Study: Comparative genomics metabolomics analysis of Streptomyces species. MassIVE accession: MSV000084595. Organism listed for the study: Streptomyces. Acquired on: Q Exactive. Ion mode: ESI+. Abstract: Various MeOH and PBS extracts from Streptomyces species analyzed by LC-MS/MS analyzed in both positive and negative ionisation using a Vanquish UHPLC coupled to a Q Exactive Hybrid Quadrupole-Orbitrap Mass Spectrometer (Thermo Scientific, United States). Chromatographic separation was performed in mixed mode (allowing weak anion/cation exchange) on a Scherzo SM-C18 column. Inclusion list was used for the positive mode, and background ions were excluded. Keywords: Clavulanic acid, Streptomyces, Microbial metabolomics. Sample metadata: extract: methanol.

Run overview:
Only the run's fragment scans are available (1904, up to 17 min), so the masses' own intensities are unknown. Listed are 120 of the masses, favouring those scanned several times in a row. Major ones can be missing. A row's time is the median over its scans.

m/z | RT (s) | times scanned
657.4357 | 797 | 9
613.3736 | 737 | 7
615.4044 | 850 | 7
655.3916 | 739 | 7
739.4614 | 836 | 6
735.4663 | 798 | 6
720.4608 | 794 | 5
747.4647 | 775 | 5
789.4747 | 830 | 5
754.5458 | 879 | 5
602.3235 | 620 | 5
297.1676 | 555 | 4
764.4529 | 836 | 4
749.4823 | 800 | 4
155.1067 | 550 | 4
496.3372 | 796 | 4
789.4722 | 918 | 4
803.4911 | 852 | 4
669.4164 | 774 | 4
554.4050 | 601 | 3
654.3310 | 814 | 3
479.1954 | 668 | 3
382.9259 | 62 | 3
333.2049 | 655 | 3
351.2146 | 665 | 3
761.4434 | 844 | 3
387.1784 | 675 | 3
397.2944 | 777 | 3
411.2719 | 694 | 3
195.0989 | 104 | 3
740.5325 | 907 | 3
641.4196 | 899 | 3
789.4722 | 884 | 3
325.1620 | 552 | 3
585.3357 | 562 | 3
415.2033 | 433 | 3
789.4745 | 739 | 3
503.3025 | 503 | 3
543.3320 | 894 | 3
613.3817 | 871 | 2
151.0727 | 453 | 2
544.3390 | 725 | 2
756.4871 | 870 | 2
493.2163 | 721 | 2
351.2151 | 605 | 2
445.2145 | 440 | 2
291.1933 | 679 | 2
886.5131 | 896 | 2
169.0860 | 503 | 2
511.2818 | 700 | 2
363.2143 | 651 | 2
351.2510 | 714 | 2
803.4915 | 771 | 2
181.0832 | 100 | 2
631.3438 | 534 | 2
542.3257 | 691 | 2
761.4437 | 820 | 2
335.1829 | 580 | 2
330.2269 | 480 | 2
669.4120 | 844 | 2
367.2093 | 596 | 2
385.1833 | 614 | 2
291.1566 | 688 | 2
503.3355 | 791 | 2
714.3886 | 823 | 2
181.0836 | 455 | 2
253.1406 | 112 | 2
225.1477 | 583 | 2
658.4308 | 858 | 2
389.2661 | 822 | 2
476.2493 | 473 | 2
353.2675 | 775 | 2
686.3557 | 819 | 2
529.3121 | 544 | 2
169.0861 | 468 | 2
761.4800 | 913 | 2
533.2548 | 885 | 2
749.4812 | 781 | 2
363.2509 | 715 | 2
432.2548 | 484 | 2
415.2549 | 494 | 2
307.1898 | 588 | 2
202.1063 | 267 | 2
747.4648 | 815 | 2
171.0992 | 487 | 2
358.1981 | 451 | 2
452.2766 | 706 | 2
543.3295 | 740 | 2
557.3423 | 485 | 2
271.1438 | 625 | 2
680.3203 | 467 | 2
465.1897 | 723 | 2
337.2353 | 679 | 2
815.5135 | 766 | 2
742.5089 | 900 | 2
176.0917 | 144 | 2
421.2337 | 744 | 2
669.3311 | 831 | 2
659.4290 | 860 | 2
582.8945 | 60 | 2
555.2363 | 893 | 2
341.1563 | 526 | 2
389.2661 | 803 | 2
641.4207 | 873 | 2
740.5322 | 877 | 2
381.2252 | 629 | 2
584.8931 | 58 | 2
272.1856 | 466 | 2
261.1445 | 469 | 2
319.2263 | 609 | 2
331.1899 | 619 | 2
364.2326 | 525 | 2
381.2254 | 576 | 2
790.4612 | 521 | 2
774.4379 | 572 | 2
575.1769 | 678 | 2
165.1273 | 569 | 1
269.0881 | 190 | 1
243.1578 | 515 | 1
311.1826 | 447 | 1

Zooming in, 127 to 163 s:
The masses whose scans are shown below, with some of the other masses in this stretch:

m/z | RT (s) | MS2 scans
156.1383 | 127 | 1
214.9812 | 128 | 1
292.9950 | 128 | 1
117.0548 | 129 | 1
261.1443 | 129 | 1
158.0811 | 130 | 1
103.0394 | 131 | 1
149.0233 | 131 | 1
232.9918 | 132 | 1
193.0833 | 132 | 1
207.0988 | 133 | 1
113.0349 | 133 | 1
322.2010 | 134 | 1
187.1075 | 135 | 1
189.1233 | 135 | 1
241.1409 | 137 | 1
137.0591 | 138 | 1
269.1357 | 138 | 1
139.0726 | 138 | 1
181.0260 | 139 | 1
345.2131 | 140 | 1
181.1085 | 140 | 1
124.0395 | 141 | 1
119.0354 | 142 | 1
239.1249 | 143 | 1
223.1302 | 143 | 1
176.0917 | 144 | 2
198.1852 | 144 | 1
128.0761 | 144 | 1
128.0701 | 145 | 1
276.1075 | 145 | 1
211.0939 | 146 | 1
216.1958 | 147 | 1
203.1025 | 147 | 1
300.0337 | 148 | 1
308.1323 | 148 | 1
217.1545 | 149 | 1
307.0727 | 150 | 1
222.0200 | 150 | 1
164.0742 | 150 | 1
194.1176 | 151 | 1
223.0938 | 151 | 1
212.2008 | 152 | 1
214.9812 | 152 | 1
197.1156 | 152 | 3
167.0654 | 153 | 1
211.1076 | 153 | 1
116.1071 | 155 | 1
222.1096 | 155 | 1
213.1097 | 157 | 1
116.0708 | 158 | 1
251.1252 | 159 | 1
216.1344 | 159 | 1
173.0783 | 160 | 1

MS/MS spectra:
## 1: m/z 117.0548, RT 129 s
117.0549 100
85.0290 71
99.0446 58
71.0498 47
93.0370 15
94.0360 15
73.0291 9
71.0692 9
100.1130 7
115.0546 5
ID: C5H9O3+; most likely C5H8O3 as [M+H]+. No structure assigned. Confidence 0.75.
Peaks: 71.0498 C4H7O+ (loss of CH2O2); 73.0291 C3H5O2+ (loss of C2H4O); 85.0290 C4H5O2+ (loss of CH4O); 99.0446 C5H7O2+ (loss of H2O); 117.0549 C5H9O3+ (precursor)

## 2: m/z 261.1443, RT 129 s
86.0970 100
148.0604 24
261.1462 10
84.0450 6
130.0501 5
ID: [M+H]+ of C11H20N2O5; probably Leu-Glu, CC(C)CC(N)C(=O)NC(CCC(=O)O)C(=O)O or a near isomer. Confidence 0.74. Class: Carboxylic acids and derivatives.
Peaks: 84.0450 C4H6NO+ (loss of C7H15NO4); 86.0970 C5H12N+ (loss of C6H9NO5); 130.0501 C5H8NO3+ (loss of C6H13NO2); 148.0604 C5H10NO4+ (loss of C6H11NO); 261.1462 C11H21N2O5+ (precursor)

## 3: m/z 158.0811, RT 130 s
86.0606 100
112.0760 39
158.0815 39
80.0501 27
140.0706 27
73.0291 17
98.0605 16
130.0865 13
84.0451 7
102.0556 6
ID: The ion is C7H12NO3+. Confidence 1.00.
Peaks: 73.0291 C3H5O2+ (loss of C4H7NO); 80.0501 C5H6N+ (loss of C2H6O3); 84.0451 C4H6NO+ (loss of C3H6O2); 86.0606 C4H8NO+ (loss of C3H4O2); 98.0605 C5H8NO+ (loss of C2H4O2); 102.0556 C4H8NO2+ (loss of C3H4O); 112.0760 C6H10NO+ (loss of CH2O2); 130.0865 C6H12NO2+ (loss of CO); 140.0706 C7H10NO2+ (loss of H2O); 158.0815 C7H12NO3+ (precursor)

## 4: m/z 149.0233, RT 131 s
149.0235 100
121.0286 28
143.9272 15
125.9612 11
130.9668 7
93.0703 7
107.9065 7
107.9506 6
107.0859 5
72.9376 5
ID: The ion is C8H5O3+.

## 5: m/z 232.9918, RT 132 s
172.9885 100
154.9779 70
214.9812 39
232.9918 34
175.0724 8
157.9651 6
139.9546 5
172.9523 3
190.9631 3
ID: Reads as inorganic or metal-containing ion. Confidence 0.80.

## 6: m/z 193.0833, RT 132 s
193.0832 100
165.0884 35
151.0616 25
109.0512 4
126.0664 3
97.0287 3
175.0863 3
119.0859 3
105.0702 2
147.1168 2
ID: Tentative composition C7H9N6O+. Confidence 0.59.
Ranked candidates for C7H8N6O [M+H]+: 2,4-diamino-6-methyl-8H-pteridin-7-one, Cc1nc2c(N)nc(N)nc2[nH]c1=O 38%; other 62%
Peaks: 109.0512 C4H5N4+ (loss of C3H4N2O); 126.0664 C5H8N3O+ (loss of C2HN3); 151.0616 C6H7N4O+ (loss of CH2N2); 165.0884 C6H9N6+ (loss of CO); 193.0832 C7H9N6O+ (precursor)

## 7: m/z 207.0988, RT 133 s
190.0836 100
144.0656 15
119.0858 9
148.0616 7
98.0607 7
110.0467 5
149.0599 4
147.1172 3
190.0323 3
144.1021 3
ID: The ion is C8H11N6O+. A better scan would help confirm this. Some main peaks are unassigned, so the spectrum may be mixed.

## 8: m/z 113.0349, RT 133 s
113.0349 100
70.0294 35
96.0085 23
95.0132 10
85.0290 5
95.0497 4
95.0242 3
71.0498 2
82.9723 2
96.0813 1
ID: Likely Uracil, O=c1cc[nH]c(=O)[nH]1 (C4H4N2O2, [M+H]+). Confidence 0.78. Class: Diazines.
Ranked candidates for C4H4N2O2 [M+H]+: Uracil, O=c1cc[nH]c(=O)[nH]1 78%; other 22%
Peaks: 70.0294 C3H4NO+ (loss of HNCO); 95.0242 C4H3N2O+ (loss of H2O); 96.0085 C4H2NO2+ (loss of NH3); 113.0349 C4H5N2O2+ (precursor)

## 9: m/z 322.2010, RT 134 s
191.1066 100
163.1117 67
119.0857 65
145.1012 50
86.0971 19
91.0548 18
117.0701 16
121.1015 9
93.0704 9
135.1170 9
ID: Neutral formula C18H27NO4 ([M+H]+); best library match CFA-L-isoleucine, SMILES CCC1C=C(C(=O)NC(C(=O)O)C(C)CC)C2CCC(=O)C2C1. Alternative with the same formula: CCC1CC2C(=O)CCC2C(C(=O)N=C(C(=O)O)C(C)CC)C1. Class: Organic acids and derivatives > Carboxylic acids and derivatives.
Peaks: 86.0971 C5H12N+; 91.0548 C7H7+; 93.0704 C7H9+; 117.0701 C9H9+; 119.0857 C9H11+; 121.1015 C9H13+; 135.1170 C10H15+ (loss of C8H13NO4); 145.1012 C11H13+ (loss of C7H15NO4); 163.1117 C11H15O+ (loss of C7H13NO3); 191.1066 C12H15O2+ (loss of C6H13NO2)

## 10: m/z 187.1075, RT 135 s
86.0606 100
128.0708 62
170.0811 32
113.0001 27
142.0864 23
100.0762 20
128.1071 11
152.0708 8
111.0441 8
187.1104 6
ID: The ion is C8H15N2O3+. Confidence 0.99.
Peaks: 86.0606 C4H8NO+ (loss of C4H7NO2); 100.0762 C5H10NO+ (loss of C3H5NO2); 111.0441 C6H7O2+ (loss of C2H8N2O); 128.0708 C6H10NO2+ (loss of C2H5NO); 128.1071 C7H14NO+ (loss of CHNO2); 142.0864 C7H12NO2+ (loss of CH3NO); 152.0708 C8H10NO2+ (loss of H2O + NH3); 170.0811 C8H12NO3+ (loss of NH3); 187.1104 C8H15N2O3+ (precursor)

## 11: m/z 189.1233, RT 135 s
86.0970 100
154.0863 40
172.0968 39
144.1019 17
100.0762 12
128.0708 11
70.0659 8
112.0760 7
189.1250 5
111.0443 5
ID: The ion is C8H17N2O3+. Confidence 1.00.
Peaks: 70.0659 C4H8N+ (loss of C4H9NO3); 86.0970 C5H12N+ (loss of C3H5NO3); 100.0762 C5H10NO+ (loss of C3H7NO2); 111.0443 C6H7O2+; 112.0760 C6H10NO+ (loss of C2H7NO2); 128.0708 C6H10NO2+ (loss of C2H7NO); 144.1019 C7H14NO2+ (loss of CH3NO); 154.0863 C8H12NO2+ (loss of H2O + NH3); 172.0968 C8H14NO3+ (loss of NH3); 189.1250 C8H17N2O3+ (precursor)

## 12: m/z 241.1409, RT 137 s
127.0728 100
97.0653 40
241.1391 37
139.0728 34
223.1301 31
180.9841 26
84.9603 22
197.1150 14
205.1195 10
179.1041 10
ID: Tentative composition C9H17N6O2+. Confidence 0.65.
Ranked candidates for C9H16N6O2 [M+H]+: C=CCN(CC(O)CO)c1nc(N)nc(N)n1 (in silico) 11%; 6-[(4,6-diamino-1,3,5-triazin-2-yl)amino]hexanoic acid, Nc1nc(N)nc(NCCCCCC(=O)O)n1 9%; other 80%
Peaks: 179.1041 C7H11N6+ (loss of C2H6O2); 197.1150 C7H13N6O+ (loss of C2H4O); 205.1195 C9H13N6+ (loss of 2 H2O); 223.1301 C9H15N6O+ (loss of H2O); 241.1391 C9H17N6O2+ (precursor)

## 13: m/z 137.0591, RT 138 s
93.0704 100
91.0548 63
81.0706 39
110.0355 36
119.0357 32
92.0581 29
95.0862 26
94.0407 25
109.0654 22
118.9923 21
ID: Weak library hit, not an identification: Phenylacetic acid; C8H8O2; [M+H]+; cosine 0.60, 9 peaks. No formula scored well. Neutral losses: CO to 109.0654, CO2 to 93.0704, CH2O2 to 91.0548. Fragments with one fitting formula: 110.0355 C4H4N3O+, 109.0654 C7H9O+, 94.0407 C4H4N3+, 93.0704 C7H9+, 91.0548 C7H7+, 81.0706 C6H9+. Possible markers: 91.0548 (benzyl or tropylium).

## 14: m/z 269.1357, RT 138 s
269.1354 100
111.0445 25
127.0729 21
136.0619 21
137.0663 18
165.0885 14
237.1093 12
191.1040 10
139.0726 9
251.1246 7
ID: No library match. Tentative formulas, best first: C10H17N6O3+ 0.86. The first would be C10H16N6O3 as [M+H]+. If C10H17N6O3+: fragments: 237.1093 C9H13N6O2+, 191.1040 C8H11N6+, 165.0885 C6H9N6+, 136.0619 C5H6N5+, 111.0445 C6H7O2+. Neutral losses: CH4O to 237.1093.

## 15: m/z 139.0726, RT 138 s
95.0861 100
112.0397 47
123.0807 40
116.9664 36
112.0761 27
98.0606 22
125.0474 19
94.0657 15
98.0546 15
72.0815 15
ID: Tentative composition C4H7N6+. The call may need more than this one scan. Some main peaks are unassigned, so the spectrum may be mixed.

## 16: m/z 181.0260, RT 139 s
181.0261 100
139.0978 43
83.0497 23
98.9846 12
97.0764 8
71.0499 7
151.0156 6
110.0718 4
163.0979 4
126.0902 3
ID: Tentative composition C10H6NaO2+. Possibly formed in the source.

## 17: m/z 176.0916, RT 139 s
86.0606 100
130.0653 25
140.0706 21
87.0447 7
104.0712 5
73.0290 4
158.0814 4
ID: Tentatively 4-(3-hydroxypropanoylamino)butanoic acid, O=C(O)CCCNC(=O)CCO or a related isomer (C7H13NO4, [M+H]+). Confidence 0.50. Class: Carboxylic acids and derivatives.
Ranked candidates for C7H13NO4 [M+H]+: 4-(3-hydroxypropanoylamino)butanoic acid, O=C(O)CCCNC(=O)CCO 35%; CC(O)C(=O)NCCCC(=O)O (in silico) 6%; other 59%
Peaks: 73.0290 C3H5O2+ (loss of C4H9NO2); 86.0606 C4H8NO+ (loss of C3H6O3); 87.0447 C4H7O2+ (loss of C3H7NO2); 104.0712 C4H10NO2+ (loss of C3H4O2); 140.0706 C7H10NO2+ (loss of 2 H2O)

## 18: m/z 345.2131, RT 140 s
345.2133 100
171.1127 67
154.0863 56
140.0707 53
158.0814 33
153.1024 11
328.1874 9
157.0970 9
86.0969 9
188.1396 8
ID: C15H29N4O5+; most likely C15H28N4O5 as [M+H]+. No structure assigned. Confidence 0.86.
Peaks: 86.0969 C5H12N+; 140.0707 C7H10NO2+; 153.1024 C8H13N2O+ (loss of C7H16N2O4); 154.0863 C8H12NO2+ (loss of C7H17N3O3); 157.0970 C7H13N2O2+ (loss of C8H16N2O3); 158.0814 C7H12NO3+ (loss of C8H17N3O2); 171.1127 C8H15N2O2+ (loss of C7H14N2O3); 188.1396 C8H18N3O2+ (loss of C7H11NO3); 328.1874 C15H26N3O5+ (loss of NH3); 345.2133 C15H29N4O5+ (precursor)

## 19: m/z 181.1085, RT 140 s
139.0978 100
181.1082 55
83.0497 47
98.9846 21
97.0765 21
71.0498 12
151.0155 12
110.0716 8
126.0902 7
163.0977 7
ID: The ion is C8H13N4O+. Confidence 1.00.
Peaks: 71.0498 C4H7O+ (loss of C4H6N4); 83.0497 C5H7O+ (loss of C3H6N4); 97.0765 C5H9N2+ (loss of C3H4N2O); 110.0716 C5H8N3+ (loss of C3H5NO); 139.0978 C6H11N4+ (loss of C2H2O); 163.0977 C8H11N4+ (loss of H2O); 181.1082 C8H13N4O+ (precursor)

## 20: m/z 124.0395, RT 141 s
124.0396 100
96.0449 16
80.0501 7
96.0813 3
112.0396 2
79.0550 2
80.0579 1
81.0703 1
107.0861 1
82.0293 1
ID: [M+H]+ of C6H5NO2; probably nicotinic acid, O=C(O)c1cccnc1 or a near isomer. Confidence 0.74. Class: Pyridines and derivatives.
Ranked candidates for C6H5NO2 [M+H]+: nicotinic acid, O=C(O)c1cccnc1 47%; Isonicotinic acid, O=C(O)c1ccncc1 7%; 1,4-dihydrofuro[3,4-b]pyrrol-6-one, O=C1OCc2cc[nH]c21 3%; other 43%
Peaks: 80.0501 C5H6N+ (loss of CO2); 82.0293 C4H4NO+ (loss of C2H2O); 96.0449 C5H6NO+ (loss of CO); 124.0396 C6H6NO2+ (precursor)

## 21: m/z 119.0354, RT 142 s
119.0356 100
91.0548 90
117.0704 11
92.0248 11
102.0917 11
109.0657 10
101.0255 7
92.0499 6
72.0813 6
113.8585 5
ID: Tentative composition C5H3N4+. This ion alone may not settle the call.

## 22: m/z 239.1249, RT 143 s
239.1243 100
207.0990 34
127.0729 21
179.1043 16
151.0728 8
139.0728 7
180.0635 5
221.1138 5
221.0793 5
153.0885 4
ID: Tentative composition C9H15N6O2+. Confidence 0.51.
Peaks: 179.1043 C7H11N6+ (loss of C2H4O2); 207.0990 C8H11N6O+ (loss of CH4O); 239.1243 C9H15N6O2+ (precursor)

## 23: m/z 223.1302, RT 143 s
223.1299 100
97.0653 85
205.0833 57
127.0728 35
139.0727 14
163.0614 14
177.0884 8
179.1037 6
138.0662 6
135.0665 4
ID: Tentative composition C11H20NaO3+. The call may need more than this one scan. Confidence 0.73.
Peaks: 97.0653 C6H9O+ (loss of C5H11NaO2); 127.0728 C5H12NaO2+ (loss of C6H8O); 139.0727 C6H12NaO2+ (loss of C5H8O); 177.0884 C9H14NaO2+ (loss of C2H6O); 223.1299 C11H20NaO3+ (precursor)

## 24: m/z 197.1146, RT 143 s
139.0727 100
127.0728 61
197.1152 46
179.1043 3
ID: C7H13N6O+; most likely C7H12N6O as [M+H]+. No structure assigned. Confidence 0.95.
Ranked candidates for C7H12N6O [M+H]+: CC(=O)CCNc1nc(N)nc(N)n1 (in silico) 19%; 2-N-(prop-2-enoxymethyl)-1,3,5-triazine-2,4,6-triamine, C=CCOCNc1nc(N)nc(N)n1 14%; other 67%

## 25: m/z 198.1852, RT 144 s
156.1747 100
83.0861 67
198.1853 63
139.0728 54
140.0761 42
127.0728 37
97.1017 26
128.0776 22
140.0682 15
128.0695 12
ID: Tentative composition C12H24NO+. Confidence 0.65.
Ranked candidates for C12H23NO [M+H]+: CCCCCC=CCCCNC(C)=O (in silico) 15%; other 85%
Peaks: 83.0861 C6H11+ (loss of C6H13NO); 97.1017 C7H13+ (loss of C5H11NO); 156.1747 C10H22N+ (loss of C2H2O); 198.1853 C12H24NO+ (precursor)

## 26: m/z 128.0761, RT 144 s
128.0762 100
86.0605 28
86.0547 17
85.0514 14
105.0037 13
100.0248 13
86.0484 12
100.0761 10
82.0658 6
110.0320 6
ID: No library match. No formula scored well.

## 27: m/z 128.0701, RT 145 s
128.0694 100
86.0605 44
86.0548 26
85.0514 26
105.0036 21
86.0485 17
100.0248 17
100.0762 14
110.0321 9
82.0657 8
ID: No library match. No formula scored well. Neutral losses: CO to 100.0762, C2H2O to 86.0605, CH2O2 to 82.0657. Fragments with one fitting formula: 100.0762 C5H10NO+, 86.0605 C4H8NO+, 82.0657 C5H8N+.

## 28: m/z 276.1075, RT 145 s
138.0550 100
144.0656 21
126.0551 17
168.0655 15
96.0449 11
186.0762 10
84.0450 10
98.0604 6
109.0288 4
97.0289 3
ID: The ion is C11H18NO7+. Confidence 1.00. Class: Organooxygen compounds.
Peaks: 84.0450 C4H6NO+ (loss of C7H12O6); 96.0449 C5H6NO+ (loss of C6H12O6); 98.0604 C5H8NO+ (loss of C6H10O6); 126.0551 C6H8NO2+ (loss of C5H10O5); 138.0550 C7H8NO2+ (loss of C4H10O5); 144.0656 C6H10NO3+ (loss of C5H8O4); 168.0655 C8H10NO3+ (loss of C3H8O4); 186.0762 C8H12NO4+ (loss of C3H6O3)

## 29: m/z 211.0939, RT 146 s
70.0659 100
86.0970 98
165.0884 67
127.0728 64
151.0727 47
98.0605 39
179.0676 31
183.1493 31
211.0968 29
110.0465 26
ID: Tentative composition C7H11N6O2+. Confidence 0.81.
Peaks: 70.0659 C4H8N+ (loss of C3H3N5O2); 165.0884 C6H9N6+ (loss of CH2O2); 179.0676 C6H7N6O+ (loss of CH4O); 211.0968 C7H11N6O2+ (precursor)

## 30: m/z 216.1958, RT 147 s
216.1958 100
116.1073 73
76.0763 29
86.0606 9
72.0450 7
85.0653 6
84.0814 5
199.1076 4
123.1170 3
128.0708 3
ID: The ion is C12H26NO2+. Confidence 1.00.
Peaks: 72.0450 C3H6NO+ (loss of C9H20O); 76.0763 C3H10NO+ (loss of C9H16O); 84.0814 C5H10N+ (loss of C7H16O2); 85.0653 C5H9O+ (loss of C7H17NO); 86.0606 C4H8NO+ (loss of C8H18O); 116.1073 C6H14NO+ (loss of C6H12O); 123.1170 C9H15+; 216.1958 C12H26NO2+ (precursor)

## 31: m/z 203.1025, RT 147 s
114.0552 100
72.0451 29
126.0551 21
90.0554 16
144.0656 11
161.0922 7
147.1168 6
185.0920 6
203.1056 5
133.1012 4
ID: C8H15N2O4+; most likely C8H14N2O4 as [M+H]+. No structure assigned. Confidence 0.94. Class: Carboxylic acids and derivatives.
Ranked candidates for C8H14N2O4 [M+H]+: 3-(3-acetamidopropanoylamino)propanoic acid, CC(=O)NCCC(=O)NCCC(=O)O 48%; other 52%
Peaks: 72.0451 C3H6NO+ (loss of C5H9NO3); 90.0554 C3H8NO2+ (loss of C5H7NO2); 114.0552 C5H8NO2+ (loss of C3H7NO2); 126.0551 C6H8NO2+ (loss of C2H7NO2); 144.0656 C6H10NO3+ (loss of C2H5NO); 161.0922 C6H13N2O3+ (loss of C2H2O); 185.0920 C8H13N2O3+ (loss of H2O)

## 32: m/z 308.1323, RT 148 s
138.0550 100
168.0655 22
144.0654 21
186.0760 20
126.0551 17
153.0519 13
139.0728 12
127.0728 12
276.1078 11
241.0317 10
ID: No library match. No formula scored well. Neutral losses: CH4O to 276.1078. Fragments with one fitting formula: 168.0655 C8H10NO3+, 144.0654 C6H10NO3+, 138.0550 C7H8NO2+, 126.0551 C6H8NO2+.

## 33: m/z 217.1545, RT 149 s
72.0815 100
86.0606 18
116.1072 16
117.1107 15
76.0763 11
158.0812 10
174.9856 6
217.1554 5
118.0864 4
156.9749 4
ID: C10H21N2O3+; most likely C10H20N2O3 as [M+H]+. No structure assigned. Confidence 0.95. Class: Carboxylic acids and derivatives.
Peaks: 72.0815 C4H10N+ (loss of C6H11NO3); 76.0763 C3H10NO+ (loss of C7H11NO2); 86.0606 C4H8NO+ (loss of C6H13NO2); 116.1072 C6H14NO+ (loss of C4H7NO2); 158.0812 C7H12NO3+ (loss of C3H9N); 217.1554 C10H21N2O3+ (precursor)

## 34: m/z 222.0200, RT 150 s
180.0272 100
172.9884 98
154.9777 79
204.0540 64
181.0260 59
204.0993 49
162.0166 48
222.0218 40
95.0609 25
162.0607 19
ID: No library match. No formula scored well.

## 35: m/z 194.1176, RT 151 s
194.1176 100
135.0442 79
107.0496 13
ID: The ion is C11H16NO2+. Confidence 1.00.
Peaks: 107.0496 C7H7O+ (loss of C4H9NO); 135.0442 C8H7O2+ (loss of C3H9N); 194.1176 C11H16NO2+ (precursor)

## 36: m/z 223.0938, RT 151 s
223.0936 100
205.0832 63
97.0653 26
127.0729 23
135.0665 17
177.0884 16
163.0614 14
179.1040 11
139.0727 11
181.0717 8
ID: Tentative composition C8H11N6O2+. Confidence 0.83.
Peaks: 135.0665 C6H7N4+ (loss of C2H4N2O2); 163.0614 C7H7N4O+ (loss of CH4N2O); 177.0884 C7H9N6+ (loss of CH2O2); 179.1040 C7H11N6+ (loss of CO2); 181.0717 C7H9N4O2+ (loss of CH2N2); 205.0832 C8H9N6O+ (loss of H2O); 223.0936 C8H11N6O2+ (precursor)

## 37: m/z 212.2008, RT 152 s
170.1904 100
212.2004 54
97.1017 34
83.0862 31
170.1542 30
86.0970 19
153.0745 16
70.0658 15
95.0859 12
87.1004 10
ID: C13H26NO+; most likely C13H25NO as [M+H]+. No structure assigned. Confidence 0.80.
Ranked candidates for C13H25NO [M+H]+: N-undec-10-enylacetamide, C=CCCCCCCCCCNC(C)=O 15%; other 85%
Peaks: 70.0658 C4H8N+ (loss of C9H18O); 83.0862 C6H11+ (loss of C7H15NO); 86.0970 C5H12N+ (loss of C8H14O); 95.0859 C7H11+ (loss of C6H15NO); 97.1017 C7H13+ (loss of C6H13NO); 170.1542 C10H20NO+ (loss of C3H6); 170.1904 C11H24N+ (loss of C2H2O); 212.2004 C13H26NO+ (precursor)

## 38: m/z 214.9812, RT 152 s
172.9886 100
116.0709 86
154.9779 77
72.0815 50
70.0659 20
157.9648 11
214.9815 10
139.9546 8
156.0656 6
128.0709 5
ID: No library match. No formula scored well.

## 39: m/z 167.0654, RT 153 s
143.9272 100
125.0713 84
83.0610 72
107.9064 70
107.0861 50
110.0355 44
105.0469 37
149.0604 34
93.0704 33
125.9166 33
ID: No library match. No formula scored well. Fragments with one fitting formula: 107.0861 C8H11+, 93.0704 C7H9+, 83.0610 C4H7N2+.

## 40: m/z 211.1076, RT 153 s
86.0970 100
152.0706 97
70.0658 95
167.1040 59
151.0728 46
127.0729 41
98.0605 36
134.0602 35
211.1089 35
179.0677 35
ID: The ion is C10H15N2O3+. Confidence 0.93.
Peaks: 70.0658 C4H8N+ (loss of C6H7NO3); 86.0970 C5H12N+ (loss of C5H3NO3); 98.0605 C5H8NO+ (loss of C5H7NO2); 134.0602 C8H8NO+ (loss of C2H7NO2); 152.0706 C8H10NO2+ (loss of C2H5NO); 211.1089 C10H15N2O3+ (precursor)

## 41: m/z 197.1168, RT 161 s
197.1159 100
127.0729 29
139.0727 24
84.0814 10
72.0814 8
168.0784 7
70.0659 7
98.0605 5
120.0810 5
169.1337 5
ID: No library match. No formula scored well. Fragments with one fitting formula: 120.0810 C8H10N+, 72.0814 C4H10N+. Possible markers: 120.0810 (phenylalanine immonium).

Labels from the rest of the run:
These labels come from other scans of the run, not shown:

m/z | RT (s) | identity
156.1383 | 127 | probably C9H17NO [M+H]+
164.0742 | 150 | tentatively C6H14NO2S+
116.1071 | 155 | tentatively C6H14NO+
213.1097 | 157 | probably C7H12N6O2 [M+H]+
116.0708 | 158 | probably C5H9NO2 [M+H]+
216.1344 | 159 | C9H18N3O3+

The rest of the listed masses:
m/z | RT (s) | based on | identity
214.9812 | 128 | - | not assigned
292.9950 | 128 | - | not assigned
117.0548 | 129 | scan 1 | probably C5H8O3 [M+H]+
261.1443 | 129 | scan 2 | likely Leu-Glu or an isomer, C11H20N2O5 [M+H]+
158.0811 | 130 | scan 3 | C7H12NO3+
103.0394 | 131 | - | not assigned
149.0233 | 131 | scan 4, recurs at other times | probably C8H5O3+ (perhaps background, or a peak's tail)
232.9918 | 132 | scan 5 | probably an inorganic or metal-containing ion
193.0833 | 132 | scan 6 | tentatively C7H9N6O+
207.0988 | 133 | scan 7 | probably C8H11N6O+ (the spectrum may be mixed)
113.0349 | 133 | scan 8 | likely Uracil, C4H4N2O2 [M+H]+
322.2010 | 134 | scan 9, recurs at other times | putatively CFA-L-isoleucine or an isomer, C18H27NO4 [M+H]+ (perhaps background, or a peak's tail)
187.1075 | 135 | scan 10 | C8H15N2O3+
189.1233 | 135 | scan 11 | C8H17N2O3+
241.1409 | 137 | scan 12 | tentatively C9H17N6O2+
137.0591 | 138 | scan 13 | not assigned
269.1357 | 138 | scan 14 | not assigned
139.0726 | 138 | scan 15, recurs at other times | tentatively C4H7N6+ (the spectrum may be mixed) (perhaps background, or a peak's tail)
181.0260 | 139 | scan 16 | tentatively C10H6NaO2+
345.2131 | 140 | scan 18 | probably C15H28N4O5 [M+H]+
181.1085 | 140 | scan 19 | C8H13N4O+
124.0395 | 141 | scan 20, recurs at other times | likely nicotinic acid or an isomer, C6H5NO2 [M+H]+ (perhaps background, or a peak's tail)
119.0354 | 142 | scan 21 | tentatively C5H3N4+
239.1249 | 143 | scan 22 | tentatively C9H15N6O2+
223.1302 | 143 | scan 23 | tentatively C11H20NaO3+
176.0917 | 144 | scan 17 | tentatively 4-(3-hydroxypropanoylamino)butanoic acid or an isomer, C7H13NO4 [M+H]+
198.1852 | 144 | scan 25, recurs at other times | tentatively C12H24NO+ (perhaps background, or a peak's tail)
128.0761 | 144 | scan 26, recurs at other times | not assigned (perhaps background, or a peak's tail)
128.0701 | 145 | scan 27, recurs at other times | not assigned (perhaps background, or a peak's tail)
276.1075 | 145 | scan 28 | C11H18NO7+
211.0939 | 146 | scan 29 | tentatively C7H11N6O2+
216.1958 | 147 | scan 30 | C12H26NO2+
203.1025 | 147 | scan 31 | probably C8H14N2O4 [M+H]+
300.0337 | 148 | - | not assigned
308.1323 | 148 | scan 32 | not assigned
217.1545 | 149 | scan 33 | probably C10H20N2O3 [M+H]+
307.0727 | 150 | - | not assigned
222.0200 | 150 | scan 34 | not assigned
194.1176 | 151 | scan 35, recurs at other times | C11H16NO2+ (perhaps background, or a peak's tail)
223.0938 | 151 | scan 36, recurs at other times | tentatively C8H11N6O2+ (perhaps background, or a peak's tail)
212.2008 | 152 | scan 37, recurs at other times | probably C13H25NO [M+H]+ (perhaps background, or a peak's tail)
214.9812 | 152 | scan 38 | not assigned
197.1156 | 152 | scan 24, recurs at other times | probably C7H12N6O [M+H]+ (perhaps background, or a peak's tail)
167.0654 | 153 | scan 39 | not assigned
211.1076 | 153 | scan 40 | C10H15N2O3+
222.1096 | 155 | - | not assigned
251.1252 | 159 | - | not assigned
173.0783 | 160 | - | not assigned